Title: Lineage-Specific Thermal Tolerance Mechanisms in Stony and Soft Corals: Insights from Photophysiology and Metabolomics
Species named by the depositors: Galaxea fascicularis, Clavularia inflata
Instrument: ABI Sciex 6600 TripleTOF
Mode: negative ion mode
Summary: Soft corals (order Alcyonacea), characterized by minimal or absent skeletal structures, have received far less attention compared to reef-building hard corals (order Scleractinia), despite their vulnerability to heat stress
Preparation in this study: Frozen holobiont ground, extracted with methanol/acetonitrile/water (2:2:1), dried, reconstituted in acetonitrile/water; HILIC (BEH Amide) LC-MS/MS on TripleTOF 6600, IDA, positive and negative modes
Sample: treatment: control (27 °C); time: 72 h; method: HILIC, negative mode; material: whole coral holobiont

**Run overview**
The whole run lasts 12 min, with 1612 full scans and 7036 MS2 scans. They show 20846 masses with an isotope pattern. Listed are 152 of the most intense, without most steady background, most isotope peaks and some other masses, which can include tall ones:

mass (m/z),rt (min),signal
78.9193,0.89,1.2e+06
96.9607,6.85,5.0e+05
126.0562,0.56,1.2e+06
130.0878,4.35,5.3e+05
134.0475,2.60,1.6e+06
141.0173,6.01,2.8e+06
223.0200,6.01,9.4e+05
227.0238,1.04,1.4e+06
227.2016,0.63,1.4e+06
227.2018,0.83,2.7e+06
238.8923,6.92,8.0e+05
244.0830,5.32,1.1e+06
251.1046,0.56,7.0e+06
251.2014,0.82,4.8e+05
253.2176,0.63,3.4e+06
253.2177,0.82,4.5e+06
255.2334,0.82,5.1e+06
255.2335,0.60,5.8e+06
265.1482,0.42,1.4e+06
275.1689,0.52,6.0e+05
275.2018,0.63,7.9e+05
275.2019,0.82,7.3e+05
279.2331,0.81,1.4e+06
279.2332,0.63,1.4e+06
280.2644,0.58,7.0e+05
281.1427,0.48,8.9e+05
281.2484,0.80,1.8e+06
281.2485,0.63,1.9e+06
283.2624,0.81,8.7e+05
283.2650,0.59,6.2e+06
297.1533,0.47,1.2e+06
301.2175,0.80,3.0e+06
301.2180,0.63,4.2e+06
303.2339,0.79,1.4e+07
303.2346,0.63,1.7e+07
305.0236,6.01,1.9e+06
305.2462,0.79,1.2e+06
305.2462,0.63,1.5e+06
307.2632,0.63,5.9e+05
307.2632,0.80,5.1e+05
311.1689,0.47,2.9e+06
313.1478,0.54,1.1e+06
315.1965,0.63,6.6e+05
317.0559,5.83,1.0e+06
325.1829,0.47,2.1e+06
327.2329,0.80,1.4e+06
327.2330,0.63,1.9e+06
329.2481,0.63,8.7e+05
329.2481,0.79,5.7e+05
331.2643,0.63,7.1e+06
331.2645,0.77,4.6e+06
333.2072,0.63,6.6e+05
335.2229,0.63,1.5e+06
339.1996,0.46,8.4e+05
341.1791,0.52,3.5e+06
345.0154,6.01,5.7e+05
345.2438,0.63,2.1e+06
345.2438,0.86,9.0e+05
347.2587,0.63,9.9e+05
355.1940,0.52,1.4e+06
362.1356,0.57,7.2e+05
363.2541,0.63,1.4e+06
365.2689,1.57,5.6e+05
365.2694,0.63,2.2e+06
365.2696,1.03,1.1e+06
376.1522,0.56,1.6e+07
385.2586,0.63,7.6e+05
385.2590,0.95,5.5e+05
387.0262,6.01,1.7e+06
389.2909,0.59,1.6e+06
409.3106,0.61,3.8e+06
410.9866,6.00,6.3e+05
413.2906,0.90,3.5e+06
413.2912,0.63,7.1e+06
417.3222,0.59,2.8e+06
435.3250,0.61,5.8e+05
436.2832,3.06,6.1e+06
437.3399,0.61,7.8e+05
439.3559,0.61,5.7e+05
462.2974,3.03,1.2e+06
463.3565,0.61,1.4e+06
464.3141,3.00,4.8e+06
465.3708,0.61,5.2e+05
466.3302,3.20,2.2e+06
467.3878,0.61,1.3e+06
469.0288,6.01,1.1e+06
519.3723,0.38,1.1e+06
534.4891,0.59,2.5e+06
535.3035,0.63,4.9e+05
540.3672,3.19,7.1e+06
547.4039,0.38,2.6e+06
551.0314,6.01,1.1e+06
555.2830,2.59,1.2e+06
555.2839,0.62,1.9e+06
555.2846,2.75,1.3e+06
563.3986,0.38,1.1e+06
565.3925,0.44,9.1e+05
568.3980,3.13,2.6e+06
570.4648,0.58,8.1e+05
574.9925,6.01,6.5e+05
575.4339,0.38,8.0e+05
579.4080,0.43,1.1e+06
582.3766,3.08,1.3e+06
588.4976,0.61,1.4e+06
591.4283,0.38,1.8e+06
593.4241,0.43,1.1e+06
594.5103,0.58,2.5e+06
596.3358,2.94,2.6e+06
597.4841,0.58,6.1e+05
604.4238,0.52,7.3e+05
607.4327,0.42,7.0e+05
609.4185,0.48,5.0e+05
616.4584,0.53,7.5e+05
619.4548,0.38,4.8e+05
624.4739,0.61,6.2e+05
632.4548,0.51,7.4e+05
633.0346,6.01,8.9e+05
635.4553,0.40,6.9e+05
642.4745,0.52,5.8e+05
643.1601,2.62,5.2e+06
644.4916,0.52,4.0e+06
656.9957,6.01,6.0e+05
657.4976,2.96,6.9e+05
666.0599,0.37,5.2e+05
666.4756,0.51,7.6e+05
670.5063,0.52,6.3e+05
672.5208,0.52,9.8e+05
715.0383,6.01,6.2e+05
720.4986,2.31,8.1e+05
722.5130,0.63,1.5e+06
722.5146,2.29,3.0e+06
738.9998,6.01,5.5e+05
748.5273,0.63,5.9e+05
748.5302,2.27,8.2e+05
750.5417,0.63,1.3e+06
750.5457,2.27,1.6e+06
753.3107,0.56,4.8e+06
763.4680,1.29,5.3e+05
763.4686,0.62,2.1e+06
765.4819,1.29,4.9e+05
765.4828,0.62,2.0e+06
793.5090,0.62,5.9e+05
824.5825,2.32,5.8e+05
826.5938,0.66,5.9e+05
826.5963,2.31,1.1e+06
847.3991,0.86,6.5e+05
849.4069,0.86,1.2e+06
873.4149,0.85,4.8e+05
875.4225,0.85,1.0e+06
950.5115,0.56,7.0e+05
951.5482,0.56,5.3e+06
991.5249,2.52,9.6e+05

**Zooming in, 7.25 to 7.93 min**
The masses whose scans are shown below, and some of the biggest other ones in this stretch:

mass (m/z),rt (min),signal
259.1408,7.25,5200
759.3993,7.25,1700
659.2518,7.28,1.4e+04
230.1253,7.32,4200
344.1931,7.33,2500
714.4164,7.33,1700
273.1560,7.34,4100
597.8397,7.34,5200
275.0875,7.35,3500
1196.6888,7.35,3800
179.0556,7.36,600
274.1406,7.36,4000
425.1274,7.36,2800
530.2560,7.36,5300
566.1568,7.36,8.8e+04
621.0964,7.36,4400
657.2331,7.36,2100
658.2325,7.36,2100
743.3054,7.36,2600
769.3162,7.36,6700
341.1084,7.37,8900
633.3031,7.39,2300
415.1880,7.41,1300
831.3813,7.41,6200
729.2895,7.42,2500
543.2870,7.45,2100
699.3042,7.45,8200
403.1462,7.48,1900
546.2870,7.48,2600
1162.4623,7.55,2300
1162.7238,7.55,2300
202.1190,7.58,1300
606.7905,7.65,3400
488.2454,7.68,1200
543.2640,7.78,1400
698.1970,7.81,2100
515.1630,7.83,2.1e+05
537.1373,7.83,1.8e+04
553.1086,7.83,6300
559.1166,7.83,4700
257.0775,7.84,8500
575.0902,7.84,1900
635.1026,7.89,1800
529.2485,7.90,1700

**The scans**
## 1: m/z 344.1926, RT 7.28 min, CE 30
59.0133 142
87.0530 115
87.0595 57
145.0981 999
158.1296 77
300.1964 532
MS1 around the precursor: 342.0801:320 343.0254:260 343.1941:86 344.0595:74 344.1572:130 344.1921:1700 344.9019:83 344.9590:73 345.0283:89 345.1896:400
Small ions: 158.1296 C7H16N3O-, 145.0981 C6H13N2O2-, 59.0133 C2H3O2-.

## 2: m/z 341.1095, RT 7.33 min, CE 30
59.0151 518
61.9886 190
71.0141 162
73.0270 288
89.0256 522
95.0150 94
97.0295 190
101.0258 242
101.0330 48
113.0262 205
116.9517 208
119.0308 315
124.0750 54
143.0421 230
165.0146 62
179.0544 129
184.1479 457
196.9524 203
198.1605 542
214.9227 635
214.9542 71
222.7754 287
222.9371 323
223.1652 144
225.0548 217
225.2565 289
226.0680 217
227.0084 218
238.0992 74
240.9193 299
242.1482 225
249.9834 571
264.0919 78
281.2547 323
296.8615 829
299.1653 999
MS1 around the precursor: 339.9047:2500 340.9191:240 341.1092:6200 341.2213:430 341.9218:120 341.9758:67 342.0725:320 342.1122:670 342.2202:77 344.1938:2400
Ion formula probably C12H21O11-. Much of the strong signal is not assigned to this ion.

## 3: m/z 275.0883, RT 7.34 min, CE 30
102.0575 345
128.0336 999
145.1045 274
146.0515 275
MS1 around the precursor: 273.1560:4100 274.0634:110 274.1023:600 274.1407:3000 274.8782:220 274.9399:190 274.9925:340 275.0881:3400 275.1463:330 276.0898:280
Ion formula C10H15N2O7-; adduct and structure open. A better scan would help confirm this.

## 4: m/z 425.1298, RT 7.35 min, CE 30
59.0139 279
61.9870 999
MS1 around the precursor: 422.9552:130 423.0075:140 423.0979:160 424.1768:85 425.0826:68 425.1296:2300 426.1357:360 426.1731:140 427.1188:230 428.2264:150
Ion formula probably C15H22N4NaO9-. Another ion of the same compound would help confirm this.

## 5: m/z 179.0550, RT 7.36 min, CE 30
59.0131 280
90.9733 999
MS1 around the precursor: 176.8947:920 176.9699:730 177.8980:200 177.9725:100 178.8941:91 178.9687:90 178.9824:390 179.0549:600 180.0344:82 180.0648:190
Ion formula probably C6H11O6-. Another ion of the same compound would help confirm this. Much of the strong signal is not assigned to this ion. The spectrum may be mixed.

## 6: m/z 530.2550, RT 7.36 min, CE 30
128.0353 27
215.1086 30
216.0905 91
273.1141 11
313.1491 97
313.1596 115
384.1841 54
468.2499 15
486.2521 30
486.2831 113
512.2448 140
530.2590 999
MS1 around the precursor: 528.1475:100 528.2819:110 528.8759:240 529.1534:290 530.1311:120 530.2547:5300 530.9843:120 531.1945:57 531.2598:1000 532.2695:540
Mass differences fit H2O to 512.2448. Small ions: 128.0353 C5H6NO3-. Ranked ion formulas (unconfirmed): C24H40N3O8S- 0.18.

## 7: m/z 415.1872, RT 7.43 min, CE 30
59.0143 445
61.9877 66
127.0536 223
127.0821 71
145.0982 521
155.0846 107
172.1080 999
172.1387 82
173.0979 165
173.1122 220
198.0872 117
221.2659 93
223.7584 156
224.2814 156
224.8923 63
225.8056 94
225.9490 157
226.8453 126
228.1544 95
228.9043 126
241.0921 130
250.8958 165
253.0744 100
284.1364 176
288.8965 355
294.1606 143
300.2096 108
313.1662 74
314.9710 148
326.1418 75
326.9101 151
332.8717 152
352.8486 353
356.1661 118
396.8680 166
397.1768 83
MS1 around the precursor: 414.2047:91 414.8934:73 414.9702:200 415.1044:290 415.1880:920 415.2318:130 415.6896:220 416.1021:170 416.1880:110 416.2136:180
Small ions: 145.0982 C6H13N2O2-, 59.0143 C2H3O2-.

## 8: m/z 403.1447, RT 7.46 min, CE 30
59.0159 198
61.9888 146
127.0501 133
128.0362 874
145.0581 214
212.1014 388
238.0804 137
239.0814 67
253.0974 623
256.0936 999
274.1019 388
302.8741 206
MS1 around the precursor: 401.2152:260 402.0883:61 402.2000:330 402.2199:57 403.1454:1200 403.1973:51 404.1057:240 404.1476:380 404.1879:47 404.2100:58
Ion formula probably C15H23N4O9-.
Peaks:
- 128.0362 C5H6NO3-
- 256.0936 C10H14N3O5-

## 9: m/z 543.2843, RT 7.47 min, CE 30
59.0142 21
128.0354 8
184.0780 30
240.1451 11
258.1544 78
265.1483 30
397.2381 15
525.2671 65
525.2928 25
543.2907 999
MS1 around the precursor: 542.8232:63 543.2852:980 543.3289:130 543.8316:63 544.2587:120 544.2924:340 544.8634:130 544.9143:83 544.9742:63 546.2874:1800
Small ions: 128.0354 C5H6NO3-, 59.0142 C2H3O2-.

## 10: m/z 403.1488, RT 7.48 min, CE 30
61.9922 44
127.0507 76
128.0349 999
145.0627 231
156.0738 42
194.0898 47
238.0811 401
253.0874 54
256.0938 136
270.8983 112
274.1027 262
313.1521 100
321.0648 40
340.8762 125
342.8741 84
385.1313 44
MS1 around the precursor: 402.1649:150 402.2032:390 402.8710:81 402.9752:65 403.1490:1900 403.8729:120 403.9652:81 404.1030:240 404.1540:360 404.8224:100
Ion formula C15H23N4O9-; adduct and structure open.
Peaks:
- 127.0507 C5H7N2O2-
- 128.0349 C5H6NO3-
- 145.0627 C5H9N2O3-
- 256.0938 C10H14N3O5-
- 313.1521 C13H21N4O5- (C2H2O4 lost)

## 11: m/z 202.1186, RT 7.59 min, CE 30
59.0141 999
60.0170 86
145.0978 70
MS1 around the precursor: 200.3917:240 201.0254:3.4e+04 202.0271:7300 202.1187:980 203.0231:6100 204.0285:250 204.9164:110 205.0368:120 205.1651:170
Small ions: 145.0978 C6H13N2O2-, 59.0141 C2H3O2-. Ranked ion formulas (unconfirmed): C8H16N3O3- 0.39. The spectrum may be mixed.

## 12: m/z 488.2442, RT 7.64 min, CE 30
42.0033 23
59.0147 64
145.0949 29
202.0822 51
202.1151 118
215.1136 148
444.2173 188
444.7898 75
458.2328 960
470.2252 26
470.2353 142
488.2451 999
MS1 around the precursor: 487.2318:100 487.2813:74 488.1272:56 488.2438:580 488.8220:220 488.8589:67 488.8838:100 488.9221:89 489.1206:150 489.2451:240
Mass differences fit H2O to 470.2353, CH2O to 458.2328. Small ions: 59.0147 C2H3O2-.

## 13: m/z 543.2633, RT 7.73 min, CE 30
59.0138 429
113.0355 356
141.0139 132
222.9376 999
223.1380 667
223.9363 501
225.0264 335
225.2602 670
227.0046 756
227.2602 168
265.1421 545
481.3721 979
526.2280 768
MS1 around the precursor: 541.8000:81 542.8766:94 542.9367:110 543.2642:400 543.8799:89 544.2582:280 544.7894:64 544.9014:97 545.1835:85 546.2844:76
Small ions: 113.0355 C4H5N2O2-, 59.0138 C2H3O2-.

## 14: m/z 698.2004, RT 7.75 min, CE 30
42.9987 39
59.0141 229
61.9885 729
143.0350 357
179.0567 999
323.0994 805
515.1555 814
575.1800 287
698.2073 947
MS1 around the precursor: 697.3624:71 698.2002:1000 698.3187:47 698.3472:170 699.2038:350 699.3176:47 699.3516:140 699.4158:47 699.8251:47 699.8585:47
Small ions: 59.0141 C2H3O2-. Ranked ion formulas (unconfirmed): C41H32NO10- 0.10.

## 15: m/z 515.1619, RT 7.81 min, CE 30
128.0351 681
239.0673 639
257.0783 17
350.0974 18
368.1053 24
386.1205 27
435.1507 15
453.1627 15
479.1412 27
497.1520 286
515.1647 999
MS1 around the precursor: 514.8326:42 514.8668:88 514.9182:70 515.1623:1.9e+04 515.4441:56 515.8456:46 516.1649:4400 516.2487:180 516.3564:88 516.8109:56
Likely formula C20H28N4O12 ([M-H]-, ion C20H27N4O12-).
Possible structures for C20H28N4O12 [M-H]- (probability):
- 13% O=C(O)CCC(NC(=O)C(CCC(=O)O)NC(=O)C(CCC(=O)O)NC(=O)C1CCC(=O)N1)C(=O)O (in silico)
- 7% O=C(O)CCC1NC(=O)C(CCC(=O)O)NC(=O)C(CCC(=O)O)NC(=O)C(CCC(=O)O)NC1=O (in silico)
- 80% none of these
Peaks:
- 128.0351 C5H6NO3-
- 239.0673 C10H11N2O5-
- 497.1520 C20H25N4O11- (H2O lost)
- 515.1647 C20H27N4O12- (precursor)

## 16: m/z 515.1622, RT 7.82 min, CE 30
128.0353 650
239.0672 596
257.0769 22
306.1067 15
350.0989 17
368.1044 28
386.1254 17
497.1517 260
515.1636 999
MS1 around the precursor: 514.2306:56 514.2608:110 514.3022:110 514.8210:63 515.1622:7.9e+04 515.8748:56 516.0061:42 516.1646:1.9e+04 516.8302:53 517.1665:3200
Likely formula C20H28N4O12 ([M-H]-, ion C20H27N4O12-).
Possible structures for C20H28N4O12 [M-H]- (probability):
- 13% O=C(O)CCC(NC(=O)C(CCC(=O)O)NC(=O)C(CCC(=O)O)NC(=O)C1CCC(=O)N1)C(=O)O (in silico)
- 7% O=C(O)CCC1NC(=O)C(CCC(=O)O)NC(=O)C(CCC(=O)O)NC(=O)C(CCC(=O)O)NC1=O (in silico)
- 80% none of these
Peaks:
- 128.0353 C5H6NO3-
- 239.0672 C10H11N2O5-
- 497.1517 C20H25N4O11- (H2O lost)
- 515.1636 C20H27N4O12- (precursor)

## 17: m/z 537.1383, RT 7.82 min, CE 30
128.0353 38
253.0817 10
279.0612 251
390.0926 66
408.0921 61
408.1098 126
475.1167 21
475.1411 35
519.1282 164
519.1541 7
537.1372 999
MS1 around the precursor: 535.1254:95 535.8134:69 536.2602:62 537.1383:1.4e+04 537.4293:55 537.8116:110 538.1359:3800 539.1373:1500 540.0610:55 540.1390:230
Mass differences fit H2O to 519.1282. Small ions: 128.0353 C5H6NO3-.

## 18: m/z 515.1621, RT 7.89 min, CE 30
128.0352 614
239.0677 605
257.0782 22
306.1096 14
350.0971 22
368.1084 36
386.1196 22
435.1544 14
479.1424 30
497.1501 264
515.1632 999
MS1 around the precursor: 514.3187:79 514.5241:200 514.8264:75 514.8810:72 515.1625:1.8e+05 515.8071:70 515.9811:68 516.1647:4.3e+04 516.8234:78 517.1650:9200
Likely formula C20H28N4O12 ([M-H]-, ion C20H27N4O12-).
Possible structures for C20H28N4O12 [M-H]- (probability):
- 13% O=C(O)CCC(NC(=O)C(CCC(=O)O)NC(=O)C(CCC(=O)O)NC(=O)C1CCC(=O)N1)C(=O)O (in silico)
- 7% O=C(O)CCC1NC(=O)C(CCC(=O)O)NC(=O)C(CCC(=O)O)NC(=O)C(CCC(=O)O)NC1=O (in silico)
- 80% none of these
Peaks:
- 128.0352 C5H6NO3-
- 239.0677 C10H11N2O5-
- 368.1084 C15H18N3O8-
- 479.1424 C20H23N4O10- (2 H2O lost)
- 497.1501 C20H25N4O11- (H2O lost)
- 515.1632 C20H27N4O12- (precursor)

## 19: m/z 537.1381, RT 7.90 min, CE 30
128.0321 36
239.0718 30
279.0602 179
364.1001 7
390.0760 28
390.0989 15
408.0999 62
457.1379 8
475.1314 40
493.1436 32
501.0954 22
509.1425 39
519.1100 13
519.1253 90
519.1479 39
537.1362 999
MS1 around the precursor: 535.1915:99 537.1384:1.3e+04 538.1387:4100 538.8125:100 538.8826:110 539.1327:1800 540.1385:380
Mass differences fit CO to 509.1425. Ranked ion formulas (unconfirmed): C23H25N2O13- 0.13.

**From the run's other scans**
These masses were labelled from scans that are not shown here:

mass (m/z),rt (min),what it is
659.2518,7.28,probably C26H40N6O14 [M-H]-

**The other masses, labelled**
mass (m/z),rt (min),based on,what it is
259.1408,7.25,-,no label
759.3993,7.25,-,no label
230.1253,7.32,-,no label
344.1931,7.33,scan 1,no label
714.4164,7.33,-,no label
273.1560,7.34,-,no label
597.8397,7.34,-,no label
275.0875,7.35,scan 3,probably C10H15N2O7-
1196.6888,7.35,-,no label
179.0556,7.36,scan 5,tentatively C6H11O6- (the spectrum may be mixed)
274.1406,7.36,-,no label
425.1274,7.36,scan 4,tentatively C15H22N4NaO9-
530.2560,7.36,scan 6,no label
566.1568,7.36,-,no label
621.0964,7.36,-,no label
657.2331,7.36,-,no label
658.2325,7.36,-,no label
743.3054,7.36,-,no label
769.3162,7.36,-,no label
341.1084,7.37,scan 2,tentatively C12H21O11- (the spectrum may be mixed)
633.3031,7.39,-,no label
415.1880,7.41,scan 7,no label
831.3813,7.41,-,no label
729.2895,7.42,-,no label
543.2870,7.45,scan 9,no label
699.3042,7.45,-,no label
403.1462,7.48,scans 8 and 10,tentatively C15H23N4O9-
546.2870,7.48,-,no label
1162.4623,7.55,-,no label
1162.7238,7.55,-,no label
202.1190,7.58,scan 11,no label
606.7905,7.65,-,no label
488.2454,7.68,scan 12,no label
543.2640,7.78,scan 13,no label
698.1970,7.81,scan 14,no label
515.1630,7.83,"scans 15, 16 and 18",probably C20H28N4O12 [M-H]-
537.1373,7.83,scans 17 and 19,no label
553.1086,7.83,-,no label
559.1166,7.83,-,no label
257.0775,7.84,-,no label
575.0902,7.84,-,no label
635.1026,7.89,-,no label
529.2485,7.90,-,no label